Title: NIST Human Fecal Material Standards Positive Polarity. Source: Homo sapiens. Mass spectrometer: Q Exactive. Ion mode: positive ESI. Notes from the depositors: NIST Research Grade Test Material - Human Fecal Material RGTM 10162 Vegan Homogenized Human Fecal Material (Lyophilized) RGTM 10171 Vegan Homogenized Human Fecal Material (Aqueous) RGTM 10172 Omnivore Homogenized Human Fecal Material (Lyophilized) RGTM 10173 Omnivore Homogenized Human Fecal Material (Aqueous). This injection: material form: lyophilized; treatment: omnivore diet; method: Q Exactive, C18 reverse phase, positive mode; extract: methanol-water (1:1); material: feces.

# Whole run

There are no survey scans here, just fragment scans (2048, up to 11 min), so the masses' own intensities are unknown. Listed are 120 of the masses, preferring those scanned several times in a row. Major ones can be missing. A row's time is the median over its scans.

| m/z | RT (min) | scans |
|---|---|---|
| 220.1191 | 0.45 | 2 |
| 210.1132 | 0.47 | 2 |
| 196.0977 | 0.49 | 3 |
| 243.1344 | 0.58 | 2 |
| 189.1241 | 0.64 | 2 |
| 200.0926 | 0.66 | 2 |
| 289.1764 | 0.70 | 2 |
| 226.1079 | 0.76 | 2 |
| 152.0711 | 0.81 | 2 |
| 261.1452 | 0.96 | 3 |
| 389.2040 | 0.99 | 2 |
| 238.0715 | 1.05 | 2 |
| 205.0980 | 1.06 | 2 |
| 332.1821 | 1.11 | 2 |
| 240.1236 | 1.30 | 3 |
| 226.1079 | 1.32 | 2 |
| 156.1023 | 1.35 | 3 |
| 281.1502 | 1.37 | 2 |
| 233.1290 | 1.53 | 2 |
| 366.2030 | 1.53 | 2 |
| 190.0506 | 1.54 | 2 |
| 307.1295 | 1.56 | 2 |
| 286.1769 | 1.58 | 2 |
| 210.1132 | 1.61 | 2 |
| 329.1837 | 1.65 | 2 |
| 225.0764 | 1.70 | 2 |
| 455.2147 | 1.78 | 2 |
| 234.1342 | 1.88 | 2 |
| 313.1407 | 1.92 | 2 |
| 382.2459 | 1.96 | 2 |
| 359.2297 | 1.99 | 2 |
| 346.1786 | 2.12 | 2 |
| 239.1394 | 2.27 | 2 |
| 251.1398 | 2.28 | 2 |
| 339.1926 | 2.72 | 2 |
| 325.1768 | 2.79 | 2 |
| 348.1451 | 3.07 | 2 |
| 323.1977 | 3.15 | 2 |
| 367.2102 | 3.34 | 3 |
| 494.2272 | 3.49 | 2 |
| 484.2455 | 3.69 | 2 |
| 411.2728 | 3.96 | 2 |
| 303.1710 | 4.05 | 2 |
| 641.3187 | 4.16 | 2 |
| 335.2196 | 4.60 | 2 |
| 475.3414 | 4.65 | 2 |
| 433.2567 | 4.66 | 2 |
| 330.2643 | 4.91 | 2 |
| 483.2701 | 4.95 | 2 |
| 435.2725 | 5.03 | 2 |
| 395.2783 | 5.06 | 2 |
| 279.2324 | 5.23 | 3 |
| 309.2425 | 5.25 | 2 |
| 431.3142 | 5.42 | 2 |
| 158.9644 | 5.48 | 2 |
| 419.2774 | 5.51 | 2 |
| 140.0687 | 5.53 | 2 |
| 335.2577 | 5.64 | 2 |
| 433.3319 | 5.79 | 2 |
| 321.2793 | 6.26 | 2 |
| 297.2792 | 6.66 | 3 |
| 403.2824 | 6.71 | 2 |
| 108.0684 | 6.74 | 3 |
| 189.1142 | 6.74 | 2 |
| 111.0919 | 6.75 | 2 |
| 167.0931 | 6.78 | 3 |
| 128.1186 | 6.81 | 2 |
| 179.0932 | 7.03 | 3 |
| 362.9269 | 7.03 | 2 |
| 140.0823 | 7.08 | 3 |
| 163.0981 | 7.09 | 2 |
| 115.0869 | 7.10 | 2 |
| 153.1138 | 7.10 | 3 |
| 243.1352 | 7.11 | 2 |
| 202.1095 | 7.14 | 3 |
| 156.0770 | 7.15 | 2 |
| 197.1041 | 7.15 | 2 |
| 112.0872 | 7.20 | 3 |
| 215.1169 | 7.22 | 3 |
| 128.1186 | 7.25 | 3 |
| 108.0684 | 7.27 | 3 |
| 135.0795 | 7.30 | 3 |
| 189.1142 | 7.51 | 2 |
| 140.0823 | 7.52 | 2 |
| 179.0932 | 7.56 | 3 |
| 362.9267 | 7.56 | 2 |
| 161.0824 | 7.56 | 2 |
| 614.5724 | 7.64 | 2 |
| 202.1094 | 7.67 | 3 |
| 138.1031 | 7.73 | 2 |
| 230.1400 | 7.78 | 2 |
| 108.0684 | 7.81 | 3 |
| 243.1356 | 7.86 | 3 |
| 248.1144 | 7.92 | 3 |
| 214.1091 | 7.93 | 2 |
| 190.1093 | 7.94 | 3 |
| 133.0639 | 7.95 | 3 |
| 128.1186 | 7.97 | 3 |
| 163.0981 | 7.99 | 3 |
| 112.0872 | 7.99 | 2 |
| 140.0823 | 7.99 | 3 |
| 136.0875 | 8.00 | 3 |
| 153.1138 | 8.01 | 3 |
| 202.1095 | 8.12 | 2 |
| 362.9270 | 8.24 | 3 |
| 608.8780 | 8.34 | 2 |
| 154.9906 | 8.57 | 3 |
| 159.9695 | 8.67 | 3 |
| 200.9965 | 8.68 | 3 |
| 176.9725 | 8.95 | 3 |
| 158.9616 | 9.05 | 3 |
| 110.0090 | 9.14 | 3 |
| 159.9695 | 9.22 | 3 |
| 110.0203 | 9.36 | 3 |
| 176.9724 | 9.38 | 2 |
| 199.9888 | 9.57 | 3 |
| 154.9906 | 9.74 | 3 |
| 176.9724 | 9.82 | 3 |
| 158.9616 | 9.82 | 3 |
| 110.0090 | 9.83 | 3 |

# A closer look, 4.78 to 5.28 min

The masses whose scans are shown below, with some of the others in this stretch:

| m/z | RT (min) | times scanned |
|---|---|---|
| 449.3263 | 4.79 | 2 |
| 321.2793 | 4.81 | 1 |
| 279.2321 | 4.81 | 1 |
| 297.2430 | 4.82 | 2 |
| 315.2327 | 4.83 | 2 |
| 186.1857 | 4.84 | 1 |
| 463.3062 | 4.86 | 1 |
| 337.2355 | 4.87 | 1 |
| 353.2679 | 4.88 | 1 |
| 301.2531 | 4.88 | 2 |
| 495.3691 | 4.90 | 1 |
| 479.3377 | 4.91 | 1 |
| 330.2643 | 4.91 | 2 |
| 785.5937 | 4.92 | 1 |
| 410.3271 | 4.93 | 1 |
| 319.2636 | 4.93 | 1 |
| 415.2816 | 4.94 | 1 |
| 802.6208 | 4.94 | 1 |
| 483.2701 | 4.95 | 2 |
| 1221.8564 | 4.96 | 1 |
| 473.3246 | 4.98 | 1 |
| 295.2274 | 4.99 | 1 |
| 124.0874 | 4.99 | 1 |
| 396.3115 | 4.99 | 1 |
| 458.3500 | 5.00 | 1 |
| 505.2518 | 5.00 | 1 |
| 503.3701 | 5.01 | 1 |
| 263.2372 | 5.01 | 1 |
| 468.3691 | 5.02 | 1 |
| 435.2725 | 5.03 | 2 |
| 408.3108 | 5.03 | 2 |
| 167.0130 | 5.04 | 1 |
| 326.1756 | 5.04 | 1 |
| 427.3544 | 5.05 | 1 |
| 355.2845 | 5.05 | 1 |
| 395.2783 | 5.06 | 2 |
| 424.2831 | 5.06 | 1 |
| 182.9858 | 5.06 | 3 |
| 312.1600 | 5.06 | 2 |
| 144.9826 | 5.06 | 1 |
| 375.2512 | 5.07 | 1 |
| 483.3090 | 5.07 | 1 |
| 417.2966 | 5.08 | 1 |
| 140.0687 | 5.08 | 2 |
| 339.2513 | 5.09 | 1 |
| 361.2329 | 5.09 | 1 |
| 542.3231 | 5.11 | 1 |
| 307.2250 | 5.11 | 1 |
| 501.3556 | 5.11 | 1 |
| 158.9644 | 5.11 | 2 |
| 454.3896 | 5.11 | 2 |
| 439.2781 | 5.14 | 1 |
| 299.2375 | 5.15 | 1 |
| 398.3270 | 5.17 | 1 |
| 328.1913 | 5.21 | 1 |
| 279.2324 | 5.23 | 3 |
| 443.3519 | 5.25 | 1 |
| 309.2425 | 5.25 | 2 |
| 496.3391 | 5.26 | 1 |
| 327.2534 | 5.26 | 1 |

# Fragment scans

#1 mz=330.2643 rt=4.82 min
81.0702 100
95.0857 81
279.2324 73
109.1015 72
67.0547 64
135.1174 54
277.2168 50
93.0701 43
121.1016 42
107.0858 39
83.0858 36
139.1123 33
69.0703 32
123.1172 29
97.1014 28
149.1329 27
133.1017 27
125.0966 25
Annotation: Composition C18H36NO4+; not identified further. Class: Fatty Acyls.

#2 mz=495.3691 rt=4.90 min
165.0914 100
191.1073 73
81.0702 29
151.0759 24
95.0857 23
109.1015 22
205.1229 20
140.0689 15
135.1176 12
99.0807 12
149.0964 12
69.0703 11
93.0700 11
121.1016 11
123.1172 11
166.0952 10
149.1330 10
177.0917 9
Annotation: Fragment formulas: 191.1073 C12H15O2+, 165.0914 C10H13O2+. Likely formula C29H50O6 ([M+H]+, ion C29H51O6+). Class: Prenol lipids.

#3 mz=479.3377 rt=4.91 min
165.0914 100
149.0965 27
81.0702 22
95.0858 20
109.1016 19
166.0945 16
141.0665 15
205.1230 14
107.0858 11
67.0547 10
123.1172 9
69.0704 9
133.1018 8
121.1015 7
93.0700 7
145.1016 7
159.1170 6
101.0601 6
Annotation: Assigned ions: 205.1230 C13H17O2+, 165.0914 C10H13O2+, 149.0965 C10H13O+, 109.1016 C8H13+, 95.0858 C7H11+, 81.0702 C6H9+. Likely formula C28H46O6 ([M+H]+, ion C28H47O6+).

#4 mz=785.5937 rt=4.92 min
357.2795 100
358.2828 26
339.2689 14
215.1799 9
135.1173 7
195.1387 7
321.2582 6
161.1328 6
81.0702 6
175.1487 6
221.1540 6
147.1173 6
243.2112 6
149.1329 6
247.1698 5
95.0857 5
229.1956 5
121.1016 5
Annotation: Assigned ions: 357.2795 C24H37O2+, 339.2689 C24H35O+, 215.1799 C16H23+. Composition C48H81O8+; not identified further. Class: Steroids and steroid derivatives.

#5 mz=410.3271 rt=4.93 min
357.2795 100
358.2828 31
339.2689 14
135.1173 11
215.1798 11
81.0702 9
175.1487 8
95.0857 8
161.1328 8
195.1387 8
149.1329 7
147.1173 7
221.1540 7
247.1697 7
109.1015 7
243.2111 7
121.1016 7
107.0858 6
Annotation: Assigned ions: 357.2795 C24H37O2+, 339.2689 C24H35O+, 215.1798 C16H23+, 135.1173 C10H15+. C24H40O4, seen as [M+NH4]+. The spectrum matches Deoxycholic acid, CC(CCC(=O)O)C1CCC2C3CCC4CC(O)CCC4(C)C3CC(O)C12C (MSI level 2). Ambiguous: ChenoDeoxyCholic acid (CC(CCC(=O)O)C1CCC2C3C(O)CC4CC(O)CCC4(C)C3CCC12C) fits too. Belongs to Steroids and steroid derivatives.

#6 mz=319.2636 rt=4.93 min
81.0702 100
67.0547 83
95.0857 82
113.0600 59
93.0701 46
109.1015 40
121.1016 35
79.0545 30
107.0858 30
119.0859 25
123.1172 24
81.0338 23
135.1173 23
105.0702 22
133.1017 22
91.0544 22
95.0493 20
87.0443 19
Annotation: Peaks explained: 113.0600 C6H9O2+, 109.1015 C8H13+, 95.0857 C7H11+, 93.0701 C7H9+, 81.0702 C6H9+, 67.0547 C5H7+. Composition C21H35O2+; not identified further.

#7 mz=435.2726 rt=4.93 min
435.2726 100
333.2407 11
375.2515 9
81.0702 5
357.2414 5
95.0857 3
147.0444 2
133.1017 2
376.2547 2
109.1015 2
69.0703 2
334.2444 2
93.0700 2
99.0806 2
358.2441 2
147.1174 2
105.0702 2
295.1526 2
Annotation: Assigned ions: 375.2515 C21H36NaO4+, 333.2407 C19H34NaO3+. Likely formula C23H40O6 ([M+Na]+, ion C23H40NaO6+).

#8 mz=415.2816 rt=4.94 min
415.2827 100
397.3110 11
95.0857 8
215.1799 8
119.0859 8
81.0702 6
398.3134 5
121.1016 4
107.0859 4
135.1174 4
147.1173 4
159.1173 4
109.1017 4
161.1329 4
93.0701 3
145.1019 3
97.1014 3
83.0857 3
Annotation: Elutes with scan 5, and the two masses fit one molecule, C24H40O4, as [M+NH4]+ there and [M+Na]+ here. The ion is then C24H40NaO4+.

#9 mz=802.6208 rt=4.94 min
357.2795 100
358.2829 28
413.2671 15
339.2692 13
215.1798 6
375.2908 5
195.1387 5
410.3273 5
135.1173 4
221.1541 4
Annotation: Appears at about the same time as scan 5, and together they fit one molecule, C24H40O4, as [M+NH4]+ there and [2M+NH4]+ here. So this ion is probably C48H84NO8+.

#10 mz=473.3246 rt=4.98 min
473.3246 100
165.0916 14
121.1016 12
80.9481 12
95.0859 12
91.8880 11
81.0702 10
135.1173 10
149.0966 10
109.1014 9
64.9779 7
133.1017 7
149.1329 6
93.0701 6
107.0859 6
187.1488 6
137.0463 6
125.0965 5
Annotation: Likely trihydroxycholestanoic acid, CC(CCCC(C)C1CCC2C3C(O)CC4CC(O)CCC4(C)C3CC(O)C12C)C(=O)O (C27H46O5, [M+Na]+). Class: Steroids and steroid derivatives. This ion alone may not settle the call.

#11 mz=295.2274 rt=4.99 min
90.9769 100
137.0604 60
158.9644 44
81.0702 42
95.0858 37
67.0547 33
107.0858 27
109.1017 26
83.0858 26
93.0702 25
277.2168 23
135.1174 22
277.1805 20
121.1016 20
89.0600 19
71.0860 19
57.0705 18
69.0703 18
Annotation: Mass differences fit H2O to 277.2168. Assigned product ions: 137.0604 C8H9O2+, 81.0702 C6H9+. Likely formula C18H30O3 ([M+H]+, ion C18H31O3+).

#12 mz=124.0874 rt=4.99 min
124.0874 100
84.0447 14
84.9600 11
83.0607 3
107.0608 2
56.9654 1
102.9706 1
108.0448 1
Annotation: Mass differences fit NH3 to 107.0608. Best ion formula, uncertain: C6H10N3+. This spectrum alone may not be enough to confirm it.

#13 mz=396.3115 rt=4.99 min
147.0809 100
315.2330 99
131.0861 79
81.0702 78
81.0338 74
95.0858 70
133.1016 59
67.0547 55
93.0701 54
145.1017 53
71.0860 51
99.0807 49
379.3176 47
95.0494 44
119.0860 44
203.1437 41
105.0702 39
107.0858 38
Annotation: Assigned product ions: 315.2330 C21H31O2+, 147.0809 C10H11O+, 131.0861 C10H11+, 81.0702 C6H9+. Likely formula C23H38O4 ([M+NH4]+, ion C23H42NO4+).

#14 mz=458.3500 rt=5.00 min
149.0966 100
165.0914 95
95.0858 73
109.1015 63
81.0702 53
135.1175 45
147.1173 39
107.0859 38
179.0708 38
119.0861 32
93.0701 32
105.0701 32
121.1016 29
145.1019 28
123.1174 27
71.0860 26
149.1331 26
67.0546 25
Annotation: By mass alone: 149.0966 C10H13O+, 135.1175 C10H15+, 109.1015 C8H13+, 95.0858 C7H11+, 81.0702 C6H9+. Tentative formulas, best first: C25H48NO6+ 0.47.

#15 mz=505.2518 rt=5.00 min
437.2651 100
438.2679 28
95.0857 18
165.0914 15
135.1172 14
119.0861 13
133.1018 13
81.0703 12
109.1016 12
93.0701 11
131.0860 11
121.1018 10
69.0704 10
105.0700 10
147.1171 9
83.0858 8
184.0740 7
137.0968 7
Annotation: By mass alone: 135.1172 C10H15+, 133.1018 C10H13+, 119.0861 C9H11+, 95.0857 C7H11+, 81.0703 C6H9+.

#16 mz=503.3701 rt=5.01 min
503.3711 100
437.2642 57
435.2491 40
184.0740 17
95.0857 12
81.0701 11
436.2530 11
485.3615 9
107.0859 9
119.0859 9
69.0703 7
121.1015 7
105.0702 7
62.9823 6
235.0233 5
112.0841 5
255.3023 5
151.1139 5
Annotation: Mass differences fit H2O to 485.3615. By mass alone: 119.0859 C9H11+, 107.0859 C8H11+, 95.0857 C7H11+, 81.0701 C6H9+, 69.0703 C5H9+.

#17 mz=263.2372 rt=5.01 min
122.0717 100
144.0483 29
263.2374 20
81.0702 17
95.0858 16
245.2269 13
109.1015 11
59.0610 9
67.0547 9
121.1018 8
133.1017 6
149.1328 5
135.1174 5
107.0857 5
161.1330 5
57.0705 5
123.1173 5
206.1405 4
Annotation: Mass differences fit H2O to 245.2269. Peaks explained: 245.2269 C18H29+, 95.0858 C7H11+, 81.0702 C6H9+. Composition C18H31O+; not identified further.

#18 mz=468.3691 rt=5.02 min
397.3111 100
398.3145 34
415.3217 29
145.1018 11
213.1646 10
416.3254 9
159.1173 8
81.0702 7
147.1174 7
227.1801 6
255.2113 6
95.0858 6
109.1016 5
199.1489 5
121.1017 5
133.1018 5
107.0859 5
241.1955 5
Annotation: Appears at about the same time as scan 10, and together they fit one molecule, C27H46O5, as [M+Na]+ there and [M+NH4]+ here. trihydroxycholestanoic acid, C27H46O5, [M+NH4]+, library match (level 2). SMILES C1CC(O)CC2CC(O)C3C(CC(O)C4(C)C(C(C)CCCC(C)C(=O)O)CCC34)C12C. (Lipids and lipid-like molecules / Steroids and steroid derivatives)

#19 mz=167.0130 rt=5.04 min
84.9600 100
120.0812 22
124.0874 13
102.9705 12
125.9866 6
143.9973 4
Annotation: Likely calcium adduct ion: CaC5H7N2O2+.

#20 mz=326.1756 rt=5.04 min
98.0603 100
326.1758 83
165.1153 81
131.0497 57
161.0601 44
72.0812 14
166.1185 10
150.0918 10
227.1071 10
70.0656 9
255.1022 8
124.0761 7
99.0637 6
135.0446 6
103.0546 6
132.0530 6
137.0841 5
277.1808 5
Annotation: Peaks explained: 131.0497 C9H7O+, 98.0603 C5H8NO+. Likely O=C(C=CC=CCCC=Cc1ccc2c(c1)OCO2)N1CCCC1 (C20H23NO3, [M+H]+). Class: Benzodioxoles.
Structure candidates for C20H23NO3 [M+H]+, most likely first:
- 0.71 O=C(C=CC=CCCC=Cc1ccc2c(c1)OCO2)N1CCCC1
- 0.29 not listed

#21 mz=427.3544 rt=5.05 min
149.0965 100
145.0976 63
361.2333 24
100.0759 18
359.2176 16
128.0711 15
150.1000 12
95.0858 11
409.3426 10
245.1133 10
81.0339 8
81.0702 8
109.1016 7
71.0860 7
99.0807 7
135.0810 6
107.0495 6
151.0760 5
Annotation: Assigned ions: 409.3426 C24H45N2O3+, 149.0965 C10H13O+, 145.0976 C6H13N2O2+, 128.0711 C6H10NO2+, 100.0759 C5H10NO+, 95.0858 C7H11+. Level 4: C24H46N2O4 | [M+H]+.

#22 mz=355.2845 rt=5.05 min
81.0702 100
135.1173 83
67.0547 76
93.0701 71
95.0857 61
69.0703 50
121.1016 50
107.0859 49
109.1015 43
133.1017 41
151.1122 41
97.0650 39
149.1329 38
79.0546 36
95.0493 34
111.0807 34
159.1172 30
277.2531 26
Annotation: Fragments: 135.1173 C10H15+, 93.0701 C7H9+, 81.0702 C6H9+, 67.0547 C5H7+. Level 3: related to FA 20:3;O2, with +CH4 (+16.0313 Da). Formula C21H38O4, [M+H]+. The formula is firmer than the structure.

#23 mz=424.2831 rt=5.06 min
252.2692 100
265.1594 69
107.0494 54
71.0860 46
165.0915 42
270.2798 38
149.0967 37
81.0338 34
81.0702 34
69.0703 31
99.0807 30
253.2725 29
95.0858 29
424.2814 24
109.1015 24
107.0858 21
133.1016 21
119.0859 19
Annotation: Likely formula C20H42NO6P ([M+H]+, ion C20H43NO6P+). Class: Glycerophospholipids. This scan alone may not settle the call.

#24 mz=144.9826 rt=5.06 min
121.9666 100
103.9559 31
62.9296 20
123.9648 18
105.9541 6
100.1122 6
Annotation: Likely inorganic or metal-containing ion.

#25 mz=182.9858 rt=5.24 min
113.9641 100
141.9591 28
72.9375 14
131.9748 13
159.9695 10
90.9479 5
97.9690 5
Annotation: Likely inorganic or metal-containing ion.

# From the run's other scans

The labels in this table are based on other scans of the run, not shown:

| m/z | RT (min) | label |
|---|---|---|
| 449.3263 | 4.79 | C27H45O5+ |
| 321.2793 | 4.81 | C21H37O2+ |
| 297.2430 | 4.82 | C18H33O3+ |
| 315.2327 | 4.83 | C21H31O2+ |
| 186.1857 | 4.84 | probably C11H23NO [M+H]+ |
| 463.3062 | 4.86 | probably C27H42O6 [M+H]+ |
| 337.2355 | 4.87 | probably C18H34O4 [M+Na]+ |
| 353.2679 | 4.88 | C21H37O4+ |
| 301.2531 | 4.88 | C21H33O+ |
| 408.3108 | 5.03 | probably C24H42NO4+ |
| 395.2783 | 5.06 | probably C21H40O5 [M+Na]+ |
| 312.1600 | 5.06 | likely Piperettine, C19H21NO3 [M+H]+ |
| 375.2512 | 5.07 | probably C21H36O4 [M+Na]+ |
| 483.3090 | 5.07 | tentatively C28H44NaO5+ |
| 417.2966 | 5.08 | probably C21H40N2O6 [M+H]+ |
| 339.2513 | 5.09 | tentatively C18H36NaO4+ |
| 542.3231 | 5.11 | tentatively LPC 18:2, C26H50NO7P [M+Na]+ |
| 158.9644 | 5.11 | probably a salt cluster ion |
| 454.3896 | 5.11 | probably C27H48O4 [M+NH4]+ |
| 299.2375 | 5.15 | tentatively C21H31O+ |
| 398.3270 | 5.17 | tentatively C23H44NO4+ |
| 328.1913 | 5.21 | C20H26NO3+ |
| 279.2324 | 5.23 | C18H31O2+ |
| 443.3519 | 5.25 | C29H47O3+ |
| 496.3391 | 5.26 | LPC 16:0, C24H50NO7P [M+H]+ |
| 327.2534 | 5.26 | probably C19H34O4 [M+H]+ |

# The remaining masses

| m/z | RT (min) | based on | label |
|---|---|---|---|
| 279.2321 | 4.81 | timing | probably [M+H-2H2O]+ of the molecule that gives 337.2355 (C18H34O4) |
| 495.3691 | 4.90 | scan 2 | probably C29H50O6 [M+H]+ |
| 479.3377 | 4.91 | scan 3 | probably C28H46O6 [M+H]+ |
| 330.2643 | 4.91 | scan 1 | C18H36NO4+ |
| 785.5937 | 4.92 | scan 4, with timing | probably [2M+H]+ of the molecule that gives 410.3271 (putatively Deoxycholic acid or an isomer) |
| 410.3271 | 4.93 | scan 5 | putatively Deoxycholic acid or an isomer, C24H40O4 [M+NH4]+ |
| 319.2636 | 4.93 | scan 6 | C21H35O2+ |
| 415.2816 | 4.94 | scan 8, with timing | probably [M+Na]+ of the molecule that gives 410.3271 (putatively Deoxycholic acid or an isomer) |
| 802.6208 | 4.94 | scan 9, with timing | probably [2M+NH4]+ of the molecule that gives 410.3271 (putatively Deoxycholic acid or an isomer) |
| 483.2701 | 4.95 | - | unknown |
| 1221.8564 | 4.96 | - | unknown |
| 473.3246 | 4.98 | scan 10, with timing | probably [M+Na]+ of the molecule that gives 468.3691 (putatively trihydroxycholestanoic acid) |
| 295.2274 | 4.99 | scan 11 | probably C18H30O3 [M+H]+ |
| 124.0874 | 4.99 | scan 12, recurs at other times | tentatively C6H10N3+ (perhaps background, or a peak's tail) |
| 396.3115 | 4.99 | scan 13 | probably C23H38O4 [M+NH4]+ |
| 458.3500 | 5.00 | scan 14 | unknown |
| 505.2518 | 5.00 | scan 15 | unknown |
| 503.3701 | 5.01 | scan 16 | unknown |
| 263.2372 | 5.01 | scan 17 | probably C18H31O+ |
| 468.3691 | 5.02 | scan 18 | putatively trihydroxycholestanoic acid, C27H46O5 [M+NH4]+ |
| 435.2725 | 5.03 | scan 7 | probably C23H40O6 [M+Na]+ |
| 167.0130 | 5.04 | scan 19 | probably a calcium adduct ion |
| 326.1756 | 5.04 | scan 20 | likely O=C(C=CC=CCCC=Cc1ccc2c(c1)OCO2)N1CCCC1, C20H23NO3 [M+H]+ |
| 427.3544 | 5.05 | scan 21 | probably C24H46N2O4 [M+H]+ |
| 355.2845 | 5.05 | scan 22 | probably C21H38O4 [M+H]+ |
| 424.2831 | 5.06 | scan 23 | probably C20H42NO6P [M+H]+ |
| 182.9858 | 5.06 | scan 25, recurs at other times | probably an inorganic or metal-containing ion (perhaps background, or a peak's tail) |
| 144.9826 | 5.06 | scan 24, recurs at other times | probably an inorganic or metal-containing ion (perhaps background, or a peak's tail) |
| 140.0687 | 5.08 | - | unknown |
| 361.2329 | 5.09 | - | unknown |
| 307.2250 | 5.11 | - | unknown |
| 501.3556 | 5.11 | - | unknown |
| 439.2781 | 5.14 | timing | probably [M+Na]+ of the molecule that gives 417.2966 (C21H40N2O6) |
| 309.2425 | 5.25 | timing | probably [M+H-H2O]+ of the molecule that gives 327.2534 (C19H34O4) |

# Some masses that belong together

- At 4.87 min, 2 masses probably come from one molecule, C18H34O4: 337.2355 [M+Na]+ and 279.2321 [M+H-2H2O]+.
- At 4.93 min, 4 masses probably come from one molecule, putatively Deoxycholic acid or an isomer (C24H40O4): 410.3271 [M+NH4]+, 415.2816 [M+Na]+, 785.5937 [2M+H]+ and 802.6208 [2M+NH4]+.
- At 5.02 min, 2 masses probably come from one molecule, putatively trihydroxycholestanoic acid (C27H46O5): 468.3691 [M+NH4]+ and 473.3246 [M+Na]+.
- At 5.08 min, 2 masses probably come from one molecule, C21H40N2O6: 417.2966 [M+H]+ and 439.2781 [M+Na]+.
- At 5.26 min, 2 masses probably come from one molecule, C19H34O4: 327.2534 [M+H]+ and 309.2425 [M+H-H2O]+.